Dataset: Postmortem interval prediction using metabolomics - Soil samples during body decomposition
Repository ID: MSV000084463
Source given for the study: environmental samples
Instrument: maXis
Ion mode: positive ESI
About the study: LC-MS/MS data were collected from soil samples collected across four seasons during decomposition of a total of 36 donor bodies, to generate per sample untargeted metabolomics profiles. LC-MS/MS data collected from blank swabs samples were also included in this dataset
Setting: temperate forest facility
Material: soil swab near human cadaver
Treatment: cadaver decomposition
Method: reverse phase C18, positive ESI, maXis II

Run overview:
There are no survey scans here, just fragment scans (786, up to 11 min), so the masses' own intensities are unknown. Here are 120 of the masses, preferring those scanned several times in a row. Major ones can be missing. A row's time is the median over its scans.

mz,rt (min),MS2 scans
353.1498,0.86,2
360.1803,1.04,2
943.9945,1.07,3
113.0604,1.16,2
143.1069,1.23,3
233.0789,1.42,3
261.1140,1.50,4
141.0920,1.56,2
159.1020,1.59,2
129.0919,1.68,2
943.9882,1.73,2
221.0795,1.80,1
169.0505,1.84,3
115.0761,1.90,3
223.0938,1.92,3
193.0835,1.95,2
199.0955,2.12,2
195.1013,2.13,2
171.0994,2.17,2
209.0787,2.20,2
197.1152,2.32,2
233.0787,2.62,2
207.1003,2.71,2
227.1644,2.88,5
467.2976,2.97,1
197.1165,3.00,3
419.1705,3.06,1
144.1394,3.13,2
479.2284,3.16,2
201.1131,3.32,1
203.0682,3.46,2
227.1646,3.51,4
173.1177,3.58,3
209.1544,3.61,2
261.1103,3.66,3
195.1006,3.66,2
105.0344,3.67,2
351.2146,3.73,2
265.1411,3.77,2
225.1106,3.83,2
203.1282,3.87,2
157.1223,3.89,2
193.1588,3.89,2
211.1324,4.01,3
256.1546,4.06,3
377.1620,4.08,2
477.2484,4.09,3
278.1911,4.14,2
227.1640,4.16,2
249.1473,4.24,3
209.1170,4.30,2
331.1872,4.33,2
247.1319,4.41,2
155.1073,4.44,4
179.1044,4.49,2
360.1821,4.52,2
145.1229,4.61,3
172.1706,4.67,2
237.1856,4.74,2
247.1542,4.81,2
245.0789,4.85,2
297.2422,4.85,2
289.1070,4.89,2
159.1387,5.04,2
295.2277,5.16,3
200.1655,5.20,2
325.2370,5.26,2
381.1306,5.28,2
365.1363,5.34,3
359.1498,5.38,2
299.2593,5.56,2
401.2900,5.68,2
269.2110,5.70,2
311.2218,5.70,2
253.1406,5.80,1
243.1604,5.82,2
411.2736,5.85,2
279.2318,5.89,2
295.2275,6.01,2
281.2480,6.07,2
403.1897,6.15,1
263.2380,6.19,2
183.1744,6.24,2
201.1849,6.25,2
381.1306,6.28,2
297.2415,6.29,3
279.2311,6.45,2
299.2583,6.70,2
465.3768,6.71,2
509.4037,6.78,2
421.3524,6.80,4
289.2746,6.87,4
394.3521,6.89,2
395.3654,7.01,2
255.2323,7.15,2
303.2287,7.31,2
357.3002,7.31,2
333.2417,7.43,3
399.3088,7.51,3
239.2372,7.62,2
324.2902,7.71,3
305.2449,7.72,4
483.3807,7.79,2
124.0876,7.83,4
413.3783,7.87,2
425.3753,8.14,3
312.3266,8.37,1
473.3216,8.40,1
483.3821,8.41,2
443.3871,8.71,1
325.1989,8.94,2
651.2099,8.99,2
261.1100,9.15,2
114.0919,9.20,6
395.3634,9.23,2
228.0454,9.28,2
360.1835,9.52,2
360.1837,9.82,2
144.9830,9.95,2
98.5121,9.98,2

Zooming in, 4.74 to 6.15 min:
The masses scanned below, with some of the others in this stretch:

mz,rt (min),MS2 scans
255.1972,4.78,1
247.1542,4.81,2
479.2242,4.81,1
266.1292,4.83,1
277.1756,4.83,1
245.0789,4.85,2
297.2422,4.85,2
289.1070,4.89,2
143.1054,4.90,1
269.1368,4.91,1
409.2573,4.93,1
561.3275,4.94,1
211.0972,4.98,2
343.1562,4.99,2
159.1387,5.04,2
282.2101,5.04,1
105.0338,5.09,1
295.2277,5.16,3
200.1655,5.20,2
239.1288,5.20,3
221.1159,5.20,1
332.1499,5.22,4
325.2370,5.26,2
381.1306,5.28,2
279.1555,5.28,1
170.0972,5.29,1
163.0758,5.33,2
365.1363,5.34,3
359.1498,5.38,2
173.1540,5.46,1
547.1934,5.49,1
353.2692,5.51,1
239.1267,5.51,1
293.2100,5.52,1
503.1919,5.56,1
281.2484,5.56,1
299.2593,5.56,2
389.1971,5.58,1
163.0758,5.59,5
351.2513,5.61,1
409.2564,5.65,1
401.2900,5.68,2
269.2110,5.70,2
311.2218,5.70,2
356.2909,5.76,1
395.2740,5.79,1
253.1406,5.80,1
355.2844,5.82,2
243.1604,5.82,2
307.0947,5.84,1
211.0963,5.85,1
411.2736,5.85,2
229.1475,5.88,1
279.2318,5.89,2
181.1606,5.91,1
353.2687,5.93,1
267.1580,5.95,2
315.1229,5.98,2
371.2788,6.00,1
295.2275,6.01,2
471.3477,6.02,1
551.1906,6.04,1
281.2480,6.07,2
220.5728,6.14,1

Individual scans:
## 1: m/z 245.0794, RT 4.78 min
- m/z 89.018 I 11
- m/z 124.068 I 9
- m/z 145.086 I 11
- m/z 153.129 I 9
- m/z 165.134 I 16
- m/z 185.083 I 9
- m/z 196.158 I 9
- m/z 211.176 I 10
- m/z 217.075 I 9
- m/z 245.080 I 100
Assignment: Best ion formula, uncertain: C12H14NaO4+. This ion alone may not settle the call.

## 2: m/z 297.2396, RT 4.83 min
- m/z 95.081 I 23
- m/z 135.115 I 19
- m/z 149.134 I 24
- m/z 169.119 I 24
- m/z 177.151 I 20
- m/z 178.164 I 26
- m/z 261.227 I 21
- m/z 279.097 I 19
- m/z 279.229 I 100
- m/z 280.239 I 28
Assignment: Best ion formula, uncertain: C18H33O3+. Much of the strong signal is not assigned to this ion.

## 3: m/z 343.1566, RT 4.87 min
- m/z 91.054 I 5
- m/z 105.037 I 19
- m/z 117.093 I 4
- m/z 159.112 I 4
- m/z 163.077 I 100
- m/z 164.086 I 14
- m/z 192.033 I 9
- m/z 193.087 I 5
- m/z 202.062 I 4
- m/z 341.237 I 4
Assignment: [M+H]+ of C20H22O5; best candidate, uncertain: Di(propylene glycol) dibenzoate, CC(COCC(C)OC(=O)c1ccccc1)OC(=O)c1ccccc1. A better scan would help confirm this.
Structure candidates for C20H22O5 [M+H]+, most likely first:
- Di(propylene glycol) dibenzoate, CC(COCC(C)OC(=O)c1ccccc1)OC(=O)c1ccccc1: 0.59
- 2-(2-benzoyloxypropoxy)propyl benzoate, CC(COC(=O)c1ccccc1)OCC(C)OC(=O)c1ccccc1: 0.05
- 3-(2-benzoyloxypropoxy)propyl benzoate, CC(COCCCOC(=O)c1ccccc1)OC(=O)c1ccccc1: 0.03
- not listed: 0.33

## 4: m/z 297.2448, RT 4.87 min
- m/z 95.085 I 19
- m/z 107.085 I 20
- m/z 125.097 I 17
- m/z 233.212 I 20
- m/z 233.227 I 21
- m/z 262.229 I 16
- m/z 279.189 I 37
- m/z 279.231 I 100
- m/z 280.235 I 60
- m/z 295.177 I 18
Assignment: Ion formula C18H33O3+; adduct and structure open. A better scan would help confirm this.

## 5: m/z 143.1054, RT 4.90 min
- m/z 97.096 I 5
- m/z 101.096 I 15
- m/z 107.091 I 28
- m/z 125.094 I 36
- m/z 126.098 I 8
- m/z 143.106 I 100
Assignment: C8H15O2+; most likely C8H14O2 as [M+H]+. No structure assigned.
Structure candidates for C8H14O2 [M+H]+, most likely first:
- CCCC1CCCC(=O)O1: 0.38
- 5-ethyl-4,4-dimethyloxolan-2-one, CCC1OC(=O)CC1(C)C: 0.13
- gamma-Octanolactone, CCCCC1CCC(=O)O1: 0.10
- not listed: 0.39

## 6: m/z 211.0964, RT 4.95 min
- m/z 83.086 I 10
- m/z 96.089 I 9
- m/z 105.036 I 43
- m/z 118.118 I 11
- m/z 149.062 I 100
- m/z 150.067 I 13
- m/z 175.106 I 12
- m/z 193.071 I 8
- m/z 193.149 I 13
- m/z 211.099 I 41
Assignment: Ion formula C11H15O4+; adduct and structure open. A better scan would help confirm this. Much of the strong signal is not assigned to this ion.

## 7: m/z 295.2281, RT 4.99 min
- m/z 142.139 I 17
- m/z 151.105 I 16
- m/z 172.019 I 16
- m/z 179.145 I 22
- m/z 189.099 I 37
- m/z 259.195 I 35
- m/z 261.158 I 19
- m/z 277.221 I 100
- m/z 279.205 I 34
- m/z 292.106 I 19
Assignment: Best ion formula, uncertain: C18H31O3+. A better scan would help confirm this. Much of the strong signal is not assigned to this ion.

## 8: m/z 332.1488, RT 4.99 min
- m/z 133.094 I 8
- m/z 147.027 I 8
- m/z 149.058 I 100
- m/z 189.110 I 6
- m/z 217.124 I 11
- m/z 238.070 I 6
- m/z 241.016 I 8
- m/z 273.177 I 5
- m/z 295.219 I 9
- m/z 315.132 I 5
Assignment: Best ion formula, uncertain: C18H22NO5+.

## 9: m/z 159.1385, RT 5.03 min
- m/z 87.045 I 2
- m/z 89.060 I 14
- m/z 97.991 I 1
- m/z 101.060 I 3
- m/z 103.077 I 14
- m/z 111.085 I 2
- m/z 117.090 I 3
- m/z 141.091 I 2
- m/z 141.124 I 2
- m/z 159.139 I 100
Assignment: Fragment formulas: 103.077 C5H11O2+, 101.060 C5H9O2+. C9H19O2+; most likely C9H18O2 as [M+H]+. No structure assigned.
Structure candidates for C9H18O2 [M+H]+, most likely first:
- 7-methyloctanoic acid, CC(C)CCCCCC(=O)O: 0.09
- Perlargonic acid, CCCCCCCCC(=O)O: 0.06
- 4-Methyl-octanoic Acid, CCCCC(C)CCC(=O)O: 0.05
- 2-methyloctanoic acid, CCCCCCC(C)C(=O)O: 0.04
- 6-methyloctanoic acid, CCC(C)CCCCC(=O)O: 0.04
- not listed: 0.72

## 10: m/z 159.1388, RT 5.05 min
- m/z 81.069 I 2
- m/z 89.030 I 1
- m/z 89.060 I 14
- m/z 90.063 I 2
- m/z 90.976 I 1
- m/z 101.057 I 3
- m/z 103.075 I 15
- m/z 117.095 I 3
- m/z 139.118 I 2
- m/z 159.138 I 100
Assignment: C9H19O2+; most likely C9H18O2 as [M+H]+. No structure assigned. A better scan would help confirm this.
Structure candidates for C9H18O2 [M+H]+, most likely first:
- 7-methyloctanoic acid, CC(C)CCCCCC(=O)O: 0.09
- Perlargonic acid, CCCCCCCCC(=O)O: 0.06
- 4-Methyl-octanoic Acid, CCCCC(C)CCC(=O)O: 0.05
- 2-methyloctanoic acid, CCCCCCC(C)C(=O)O: 0.04
- 6-methyloctanoic acid, CCC(C)CCCCC(=O)O: 0.03
- not listed: 0.73

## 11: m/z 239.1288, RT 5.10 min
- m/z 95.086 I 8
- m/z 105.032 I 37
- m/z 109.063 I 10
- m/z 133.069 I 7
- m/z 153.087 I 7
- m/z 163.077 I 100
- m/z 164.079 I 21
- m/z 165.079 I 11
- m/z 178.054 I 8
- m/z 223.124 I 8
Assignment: Ion formula C13H19O4+; adduct and structure open. A better scan would help confirm this. Much of the strong signal is not assigned to this ion.

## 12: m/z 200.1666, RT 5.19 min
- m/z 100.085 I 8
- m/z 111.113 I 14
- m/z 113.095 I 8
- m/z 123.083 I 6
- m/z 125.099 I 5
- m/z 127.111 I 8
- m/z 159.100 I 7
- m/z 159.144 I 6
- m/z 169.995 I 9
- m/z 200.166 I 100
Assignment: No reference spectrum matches. No confident formula.

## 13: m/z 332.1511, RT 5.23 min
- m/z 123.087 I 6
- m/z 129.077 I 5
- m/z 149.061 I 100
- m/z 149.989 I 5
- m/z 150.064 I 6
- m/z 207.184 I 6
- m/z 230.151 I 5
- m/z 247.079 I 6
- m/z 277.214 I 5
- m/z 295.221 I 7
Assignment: Ion formula C18H22NO5+; adduct and structure open. A better scan would help confirm this.

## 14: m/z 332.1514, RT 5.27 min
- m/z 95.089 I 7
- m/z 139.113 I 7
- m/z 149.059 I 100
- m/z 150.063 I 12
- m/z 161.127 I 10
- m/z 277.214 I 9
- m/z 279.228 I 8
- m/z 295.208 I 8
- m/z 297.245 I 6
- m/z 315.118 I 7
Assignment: Best ion formula, uncertain: C18H22NO5+. A better scan would help confirm this.
Structure candidates for C18H18O5 [M+NH4]+, most likely first:
- Diethylene glycol dibenzoate, O=C(OCCOCCOC(=O)c1ccccc1)c1ccccc1: 0.29
- not listed: 0.71

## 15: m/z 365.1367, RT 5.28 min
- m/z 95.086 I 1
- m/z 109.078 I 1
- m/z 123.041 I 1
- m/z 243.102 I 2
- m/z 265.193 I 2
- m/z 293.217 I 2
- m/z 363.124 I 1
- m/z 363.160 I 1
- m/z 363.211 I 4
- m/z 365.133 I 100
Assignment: Ion formula C20H22NaO5+; adduct and structure open. This ion alone may not settle the call.

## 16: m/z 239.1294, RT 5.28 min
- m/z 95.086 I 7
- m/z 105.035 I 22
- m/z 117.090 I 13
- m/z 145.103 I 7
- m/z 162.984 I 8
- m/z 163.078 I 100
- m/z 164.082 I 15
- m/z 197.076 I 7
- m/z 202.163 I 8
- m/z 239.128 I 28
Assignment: Ion formula C13H19O4+; adduct and structure open. A better scan would help confirm this. Much of the strong signal is not assigned to this ion.

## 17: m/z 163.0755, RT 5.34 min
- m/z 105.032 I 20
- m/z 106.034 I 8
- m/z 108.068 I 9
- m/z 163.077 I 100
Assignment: Best ion formula, uncertain: C10H11O2+.

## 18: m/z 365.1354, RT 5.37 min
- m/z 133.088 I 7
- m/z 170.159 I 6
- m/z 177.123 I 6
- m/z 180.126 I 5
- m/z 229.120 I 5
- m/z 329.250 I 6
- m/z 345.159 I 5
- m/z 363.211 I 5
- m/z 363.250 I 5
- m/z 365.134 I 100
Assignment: Ion formula C20H22NaO5+; adduct and structure open. This ion alone may not settle the call.

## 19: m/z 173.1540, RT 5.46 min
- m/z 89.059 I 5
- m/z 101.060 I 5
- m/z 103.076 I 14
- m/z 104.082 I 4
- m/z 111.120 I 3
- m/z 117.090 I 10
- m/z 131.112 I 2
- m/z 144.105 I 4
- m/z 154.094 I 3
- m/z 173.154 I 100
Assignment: C10H21O2+; most likely C10H20O2 as [M+H]+. No structure assigned.
Structure candidates for C10H20O2 [M+H]+, most likely first:
- Methyl nonanoate, CCCCCCCCC(=O)OC: 0.38
- Capric acid, CCCCCCCCCC(=O)O: 0.09
- 3-Methylbutyl 2-methylbutanoate, CCC(C)C(=O)OCCC(C)C: 0.07
- not listed: 0.46

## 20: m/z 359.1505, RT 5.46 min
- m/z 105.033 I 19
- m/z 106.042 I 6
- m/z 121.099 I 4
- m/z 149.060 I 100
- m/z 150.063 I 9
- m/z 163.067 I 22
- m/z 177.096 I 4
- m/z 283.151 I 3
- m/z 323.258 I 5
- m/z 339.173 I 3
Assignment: [M+H]+ of C20H22O6; best candidate, uncertain: Triethylene glycol dibenzoate, O=C(OCCOCCOCCOC(=O)c1ccccc1)c1ccccc1. A better scan would help confirm this.
Structure candidates for C20H22O6 [M+H]+, most likely first:
- Triethylene glycol dibenzoate, O=C(OCCOCCOCCOC(=O)c1ccccc1)c1ccccc1: 0.52
- not listed: 0.48

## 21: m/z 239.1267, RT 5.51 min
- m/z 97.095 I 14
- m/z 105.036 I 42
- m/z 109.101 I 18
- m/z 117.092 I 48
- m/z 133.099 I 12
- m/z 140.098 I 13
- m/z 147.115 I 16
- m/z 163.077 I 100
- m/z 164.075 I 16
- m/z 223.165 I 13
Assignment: C13H19O4+; most likely C13H18O4 as [M+H]+. No structure assigned. Much of the strong signal is not assigned to this ion.

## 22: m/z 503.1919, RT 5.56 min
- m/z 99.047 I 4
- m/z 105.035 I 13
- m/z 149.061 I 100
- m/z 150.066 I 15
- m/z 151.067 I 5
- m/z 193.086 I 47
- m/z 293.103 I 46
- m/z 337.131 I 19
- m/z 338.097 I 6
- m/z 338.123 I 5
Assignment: Peaks explained: 293.103 C15H17O6+, 193.086 C11H13O3+, 149.061 C9H9O2+. C26H31O10+; most likely C26H30O10 as [M+H]+. No structure assigned.
Structure candidates for C26H30O10 [M+H]+, most likely first:
- O=C(CCC(=O)OCCOCCOC(=O)c1ccccc1)OCCOCCOC(=O)c1ccccc1 (in silico): 0.22
- not listed: 0.78

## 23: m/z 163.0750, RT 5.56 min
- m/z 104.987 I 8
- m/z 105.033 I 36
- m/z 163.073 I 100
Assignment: Ion formula C10H11O2+; adduct and structure open. A better scan would help confirm this.
Structure candidates, most likely first:
- Allyl benzoate, C=CCOC(=O)c1ccccc1 as [M+H]+: 0.34
- Benzoylacetone, CC(=O)CC(=O)c1ccccc1 as [M+H]+: 0.10
- 3-hydroxypropyl benzoate, O=C(OCCCO)c1ccccc1 as [M+H-H2O]+: 0.05
- not listed: 0.51

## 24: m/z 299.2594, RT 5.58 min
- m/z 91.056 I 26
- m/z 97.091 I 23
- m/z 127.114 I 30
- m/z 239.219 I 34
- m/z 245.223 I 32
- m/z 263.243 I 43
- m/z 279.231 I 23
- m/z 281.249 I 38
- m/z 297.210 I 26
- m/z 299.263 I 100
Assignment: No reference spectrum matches. No confident formula. Losses from the precursor: H2O to 281.249.

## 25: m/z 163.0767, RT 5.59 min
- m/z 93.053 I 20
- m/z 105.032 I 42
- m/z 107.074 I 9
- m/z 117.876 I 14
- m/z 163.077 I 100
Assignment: Ion formula C10H11O2+; adduct and structure open. A better scan would help confirm this.

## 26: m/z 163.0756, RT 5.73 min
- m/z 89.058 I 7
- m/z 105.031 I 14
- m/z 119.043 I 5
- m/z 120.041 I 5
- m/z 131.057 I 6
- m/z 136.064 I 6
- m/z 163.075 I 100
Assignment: Best ion formula, uncertain: C10H11O2+. A better scan would help confirm this.

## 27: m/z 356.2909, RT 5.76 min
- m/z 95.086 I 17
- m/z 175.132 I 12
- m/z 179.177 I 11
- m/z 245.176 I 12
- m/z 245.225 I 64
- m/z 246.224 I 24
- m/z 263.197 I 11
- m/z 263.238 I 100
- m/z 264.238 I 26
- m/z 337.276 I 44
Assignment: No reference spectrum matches. Formula candidates: C19H38N3O3+, score 0.59; C24H38NO+, score 0.39. Top candidate: [M+H]+ of C19H37N3O3.

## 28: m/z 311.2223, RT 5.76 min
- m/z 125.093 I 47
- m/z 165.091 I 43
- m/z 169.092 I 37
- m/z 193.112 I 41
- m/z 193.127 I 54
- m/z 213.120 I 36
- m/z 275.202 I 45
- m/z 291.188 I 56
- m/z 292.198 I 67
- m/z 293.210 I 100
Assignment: Best ion formula, uncertain: C18H31O4+. A better scan would help confirm this. Much of the strong signal is not assigned to this ion.

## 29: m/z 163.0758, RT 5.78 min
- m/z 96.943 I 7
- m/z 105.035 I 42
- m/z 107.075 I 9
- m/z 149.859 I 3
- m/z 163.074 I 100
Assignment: Best ion formula, uncertain: C10H11O2+.
Structure candidates for C10H10O2 [M+H]+, most likely first:
- Allyl benzoate, C=CCOC(=O)c1ccccc1: 0.35
- 1-(7-methoxycyclohepta-1,3,4,6-tetraen-1-yl)ethanone, COC1=CC=C=CC=C1C(C)=O: 0.05
- Benzoylacetone, CC(=O)CC(=O)c1ccccc1: 0.04
- not listed: 0.56

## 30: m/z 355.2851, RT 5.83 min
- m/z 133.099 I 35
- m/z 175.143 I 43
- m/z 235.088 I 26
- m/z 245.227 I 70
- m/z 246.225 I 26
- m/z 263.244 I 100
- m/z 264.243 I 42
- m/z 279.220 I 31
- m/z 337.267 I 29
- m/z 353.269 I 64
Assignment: Ion formula C21H39O4+; adduct and structure open. A better scan would help confirm this. Much of the strong signal is not assigned to this ion.

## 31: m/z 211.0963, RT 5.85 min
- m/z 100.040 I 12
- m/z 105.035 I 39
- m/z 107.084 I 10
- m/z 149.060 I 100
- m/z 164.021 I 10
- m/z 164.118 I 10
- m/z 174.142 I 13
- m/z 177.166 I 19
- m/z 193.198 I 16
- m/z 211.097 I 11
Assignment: Likely 2-(2-Hydroxyethoxy)ethyl benzoate, O=C(OCCOCCO)c1ccccc1 (C11H14O4, [M+H]+).

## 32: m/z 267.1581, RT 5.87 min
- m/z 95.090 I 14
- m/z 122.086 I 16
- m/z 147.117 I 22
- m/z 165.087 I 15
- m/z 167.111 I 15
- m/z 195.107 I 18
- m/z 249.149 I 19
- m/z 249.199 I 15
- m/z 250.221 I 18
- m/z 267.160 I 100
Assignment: Peaks explained: 249.149 C15H21O3+, 147.117 C11H15+. Best ion formula, uncertain: C15H23O4+.

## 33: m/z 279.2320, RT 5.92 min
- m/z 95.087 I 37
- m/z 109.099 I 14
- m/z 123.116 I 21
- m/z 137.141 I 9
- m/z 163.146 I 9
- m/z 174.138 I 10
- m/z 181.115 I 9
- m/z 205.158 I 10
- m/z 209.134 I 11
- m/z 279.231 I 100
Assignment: Best ion formula, uncertain: C18H31O2+.

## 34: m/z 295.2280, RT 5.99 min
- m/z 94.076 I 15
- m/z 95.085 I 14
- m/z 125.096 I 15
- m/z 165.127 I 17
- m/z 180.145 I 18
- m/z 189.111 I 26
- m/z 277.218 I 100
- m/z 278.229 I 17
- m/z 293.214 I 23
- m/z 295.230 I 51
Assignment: Peaks explained: 277.218 C18H29O2+, 165.127 C11H17O+. Best ion formula, uncertain: C18H31O3+.

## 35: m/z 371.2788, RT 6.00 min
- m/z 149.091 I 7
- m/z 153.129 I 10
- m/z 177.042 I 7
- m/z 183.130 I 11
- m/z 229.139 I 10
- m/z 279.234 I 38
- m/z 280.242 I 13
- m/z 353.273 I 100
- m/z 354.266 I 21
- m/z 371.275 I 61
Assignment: Best ion formula, uncertain: C21H39O5+. A better scan would help confirm this.

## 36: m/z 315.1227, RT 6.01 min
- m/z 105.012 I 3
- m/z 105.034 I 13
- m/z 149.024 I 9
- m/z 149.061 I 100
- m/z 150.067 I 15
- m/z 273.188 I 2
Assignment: Likely Diethylene glycol dibenzoate, O=C(OCCOCCOC(=O)c1ccccc1)c1ccccc1 (C18H18O5, [M+H]+).
Structure candidates for C18H18O5 [M+H]+, most likely first:
- Diethylene glycol dibenzoate, O=C(OCCOCCOC(=O)c1ccccc1)c1ccccc1: 0.73
- not listed: 0.27

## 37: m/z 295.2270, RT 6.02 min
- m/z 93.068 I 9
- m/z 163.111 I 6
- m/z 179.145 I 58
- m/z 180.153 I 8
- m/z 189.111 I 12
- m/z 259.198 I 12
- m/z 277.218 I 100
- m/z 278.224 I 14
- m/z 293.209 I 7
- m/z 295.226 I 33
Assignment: C18H31O3+; most likely C18H30O3 as [M+H]+. No structure assigned. Likely class: Fatty Acyls.

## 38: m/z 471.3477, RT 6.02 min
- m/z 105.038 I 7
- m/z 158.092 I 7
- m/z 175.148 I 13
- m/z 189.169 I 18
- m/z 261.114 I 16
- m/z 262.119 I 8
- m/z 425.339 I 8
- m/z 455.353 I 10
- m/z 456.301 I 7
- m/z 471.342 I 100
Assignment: Fragments: 425.339 C29H45O2+, 261.114 C15H17O4+, 175.148 C13H19+. Best ion formula, uncertain: C30H47O4+.

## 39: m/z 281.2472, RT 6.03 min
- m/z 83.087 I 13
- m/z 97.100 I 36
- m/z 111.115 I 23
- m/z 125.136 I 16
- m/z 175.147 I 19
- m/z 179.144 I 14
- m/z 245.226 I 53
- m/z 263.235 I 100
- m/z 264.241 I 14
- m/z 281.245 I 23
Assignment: Ion formula C18H33O2+; adduct and structure open.

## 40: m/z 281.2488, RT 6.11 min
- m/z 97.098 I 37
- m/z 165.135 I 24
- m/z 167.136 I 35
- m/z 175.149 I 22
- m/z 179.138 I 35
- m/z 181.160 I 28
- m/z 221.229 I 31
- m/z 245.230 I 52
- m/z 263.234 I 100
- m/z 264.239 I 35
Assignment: Peaks explained: 263.234 C18H31O+, 181.160 C12H21O+. Best ion formula, uncertain: C18H33O2+. Much of the strong signal is not assigned to this ion.

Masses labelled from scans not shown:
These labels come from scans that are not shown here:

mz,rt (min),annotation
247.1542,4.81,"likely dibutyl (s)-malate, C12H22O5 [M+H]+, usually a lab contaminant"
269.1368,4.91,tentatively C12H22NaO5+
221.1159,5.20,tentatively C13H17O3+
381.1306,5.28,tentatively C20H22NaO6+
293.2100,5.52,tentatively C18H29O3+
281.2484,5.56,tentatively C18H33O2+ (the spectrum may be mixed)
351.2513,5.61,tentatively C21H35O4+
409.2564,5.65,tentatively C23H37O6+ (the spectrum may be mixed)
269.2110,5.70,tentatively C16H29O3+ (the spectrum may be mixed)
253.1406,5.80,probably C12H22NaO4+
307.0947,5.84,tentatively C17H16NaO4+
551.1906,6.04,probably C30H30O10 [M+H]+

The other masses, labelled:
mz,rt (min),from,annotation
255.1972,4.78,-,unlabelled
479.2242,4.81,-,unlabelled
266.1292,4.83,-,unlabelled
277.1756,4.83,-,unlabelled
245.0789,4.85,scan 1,tentatively C12H14NaO4+
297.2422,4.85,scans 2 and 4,tentatively C18H33O3+ (the spectrum may be mixed)
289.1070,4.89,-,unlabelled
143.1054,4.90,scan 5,probably C8H14O2 [M+H]+
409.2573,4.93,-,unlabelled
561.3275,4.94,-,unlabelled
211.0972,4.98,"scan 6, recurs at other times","probably C11H15O4+ (the spectrum may be mixed) (perhaps background, or a peak's tail)"
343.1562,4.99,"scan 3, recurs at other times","tentatively Di(propylene glycol) dibenzoate, C20H22O5 [M+H]+, usually a lab contaminant (perhaps background, or a peak's tail)"
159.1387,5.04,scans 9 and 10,probably C9H18O2 [M+H]+
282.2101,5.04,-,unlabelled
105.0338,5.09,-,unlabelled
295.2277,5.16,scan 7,tentatively C18H31O3+ (the spectrum may be mixed)
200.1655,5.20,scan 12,unlabelled
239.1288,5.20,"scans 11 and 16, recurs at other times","probably C13H19O4+ (the spectrum may be mixed) (perhaps background, or a peak's tail)"
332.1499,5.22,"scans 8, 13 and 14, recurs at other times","tentatively C18H22NO5+ (perhaps background, or a peak's tail)"
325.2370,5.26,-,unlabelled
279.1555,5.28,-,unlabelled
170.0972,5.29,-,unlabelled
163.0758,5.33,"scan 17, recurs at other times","tentatively C10H11O2+ (perhaps background, or a peak's tail)"
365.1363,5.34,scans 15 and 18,probably C20H22NaO5+
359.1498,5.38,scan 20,"tentatively Triethylene glycol dibenzoate, C20H22O6 [M+H]+, usually a lab contaminant"
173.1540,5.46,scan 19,probably C10H20O2 [M+H]+
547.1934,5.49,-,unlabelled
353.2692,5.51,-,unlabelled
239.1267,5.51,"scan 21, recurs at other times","probably C13H18O4 [M+H]+ (the spectrum may be mixed) (perhaps background, or a peak's tail)"
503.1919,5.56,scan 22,probably C26H30O10 [M+H]+
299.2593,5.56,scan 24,unlabelled
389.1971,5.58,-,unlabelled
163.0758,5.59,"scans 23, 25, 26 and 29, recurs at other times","probably C10H11O2+ (perhaps background, or a peak's tail)"
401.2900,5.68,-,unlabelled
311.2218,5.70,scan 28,tentatively C18H31O4+ (the spectrum may be mixed)
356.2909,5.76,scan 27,unlabelled
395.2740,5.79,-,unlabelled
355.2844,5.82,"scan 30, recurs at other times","probably C21H39O4+ (the spectrum may be mixed) (perhaps background, or a peak's tail)"
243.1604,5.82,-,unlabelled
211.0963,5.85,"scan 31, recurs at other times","likely 2-(2-Hydroxyethoxy)ethyl benzoate, C11H14O4 [M+H]+, usually a lab contaminant (perhaps background, or a peak's tail)"
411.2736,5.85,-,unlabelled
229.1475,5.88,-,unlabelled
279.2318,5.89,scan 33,tentatively C18H31O2+
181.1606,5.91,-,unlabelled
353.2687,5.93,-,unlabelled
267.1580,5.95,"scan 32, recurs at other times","tentatively C15H23O4+ (perhaps background, or a peak's tail)"
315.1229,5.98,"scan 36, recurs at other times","likely Diethylene glycol dibenzoate, C18H18O5 [M+H]+, usually a lab contaminant (perhaps background, or a peak's tail)"
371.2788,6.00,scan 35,tentatively C21H39O5+
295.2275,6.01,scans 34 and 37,probably C18H30O3 [M+H]+
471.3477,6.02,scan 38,tentatively C30H47O4+
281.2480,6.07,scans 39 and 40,C18H33O2+
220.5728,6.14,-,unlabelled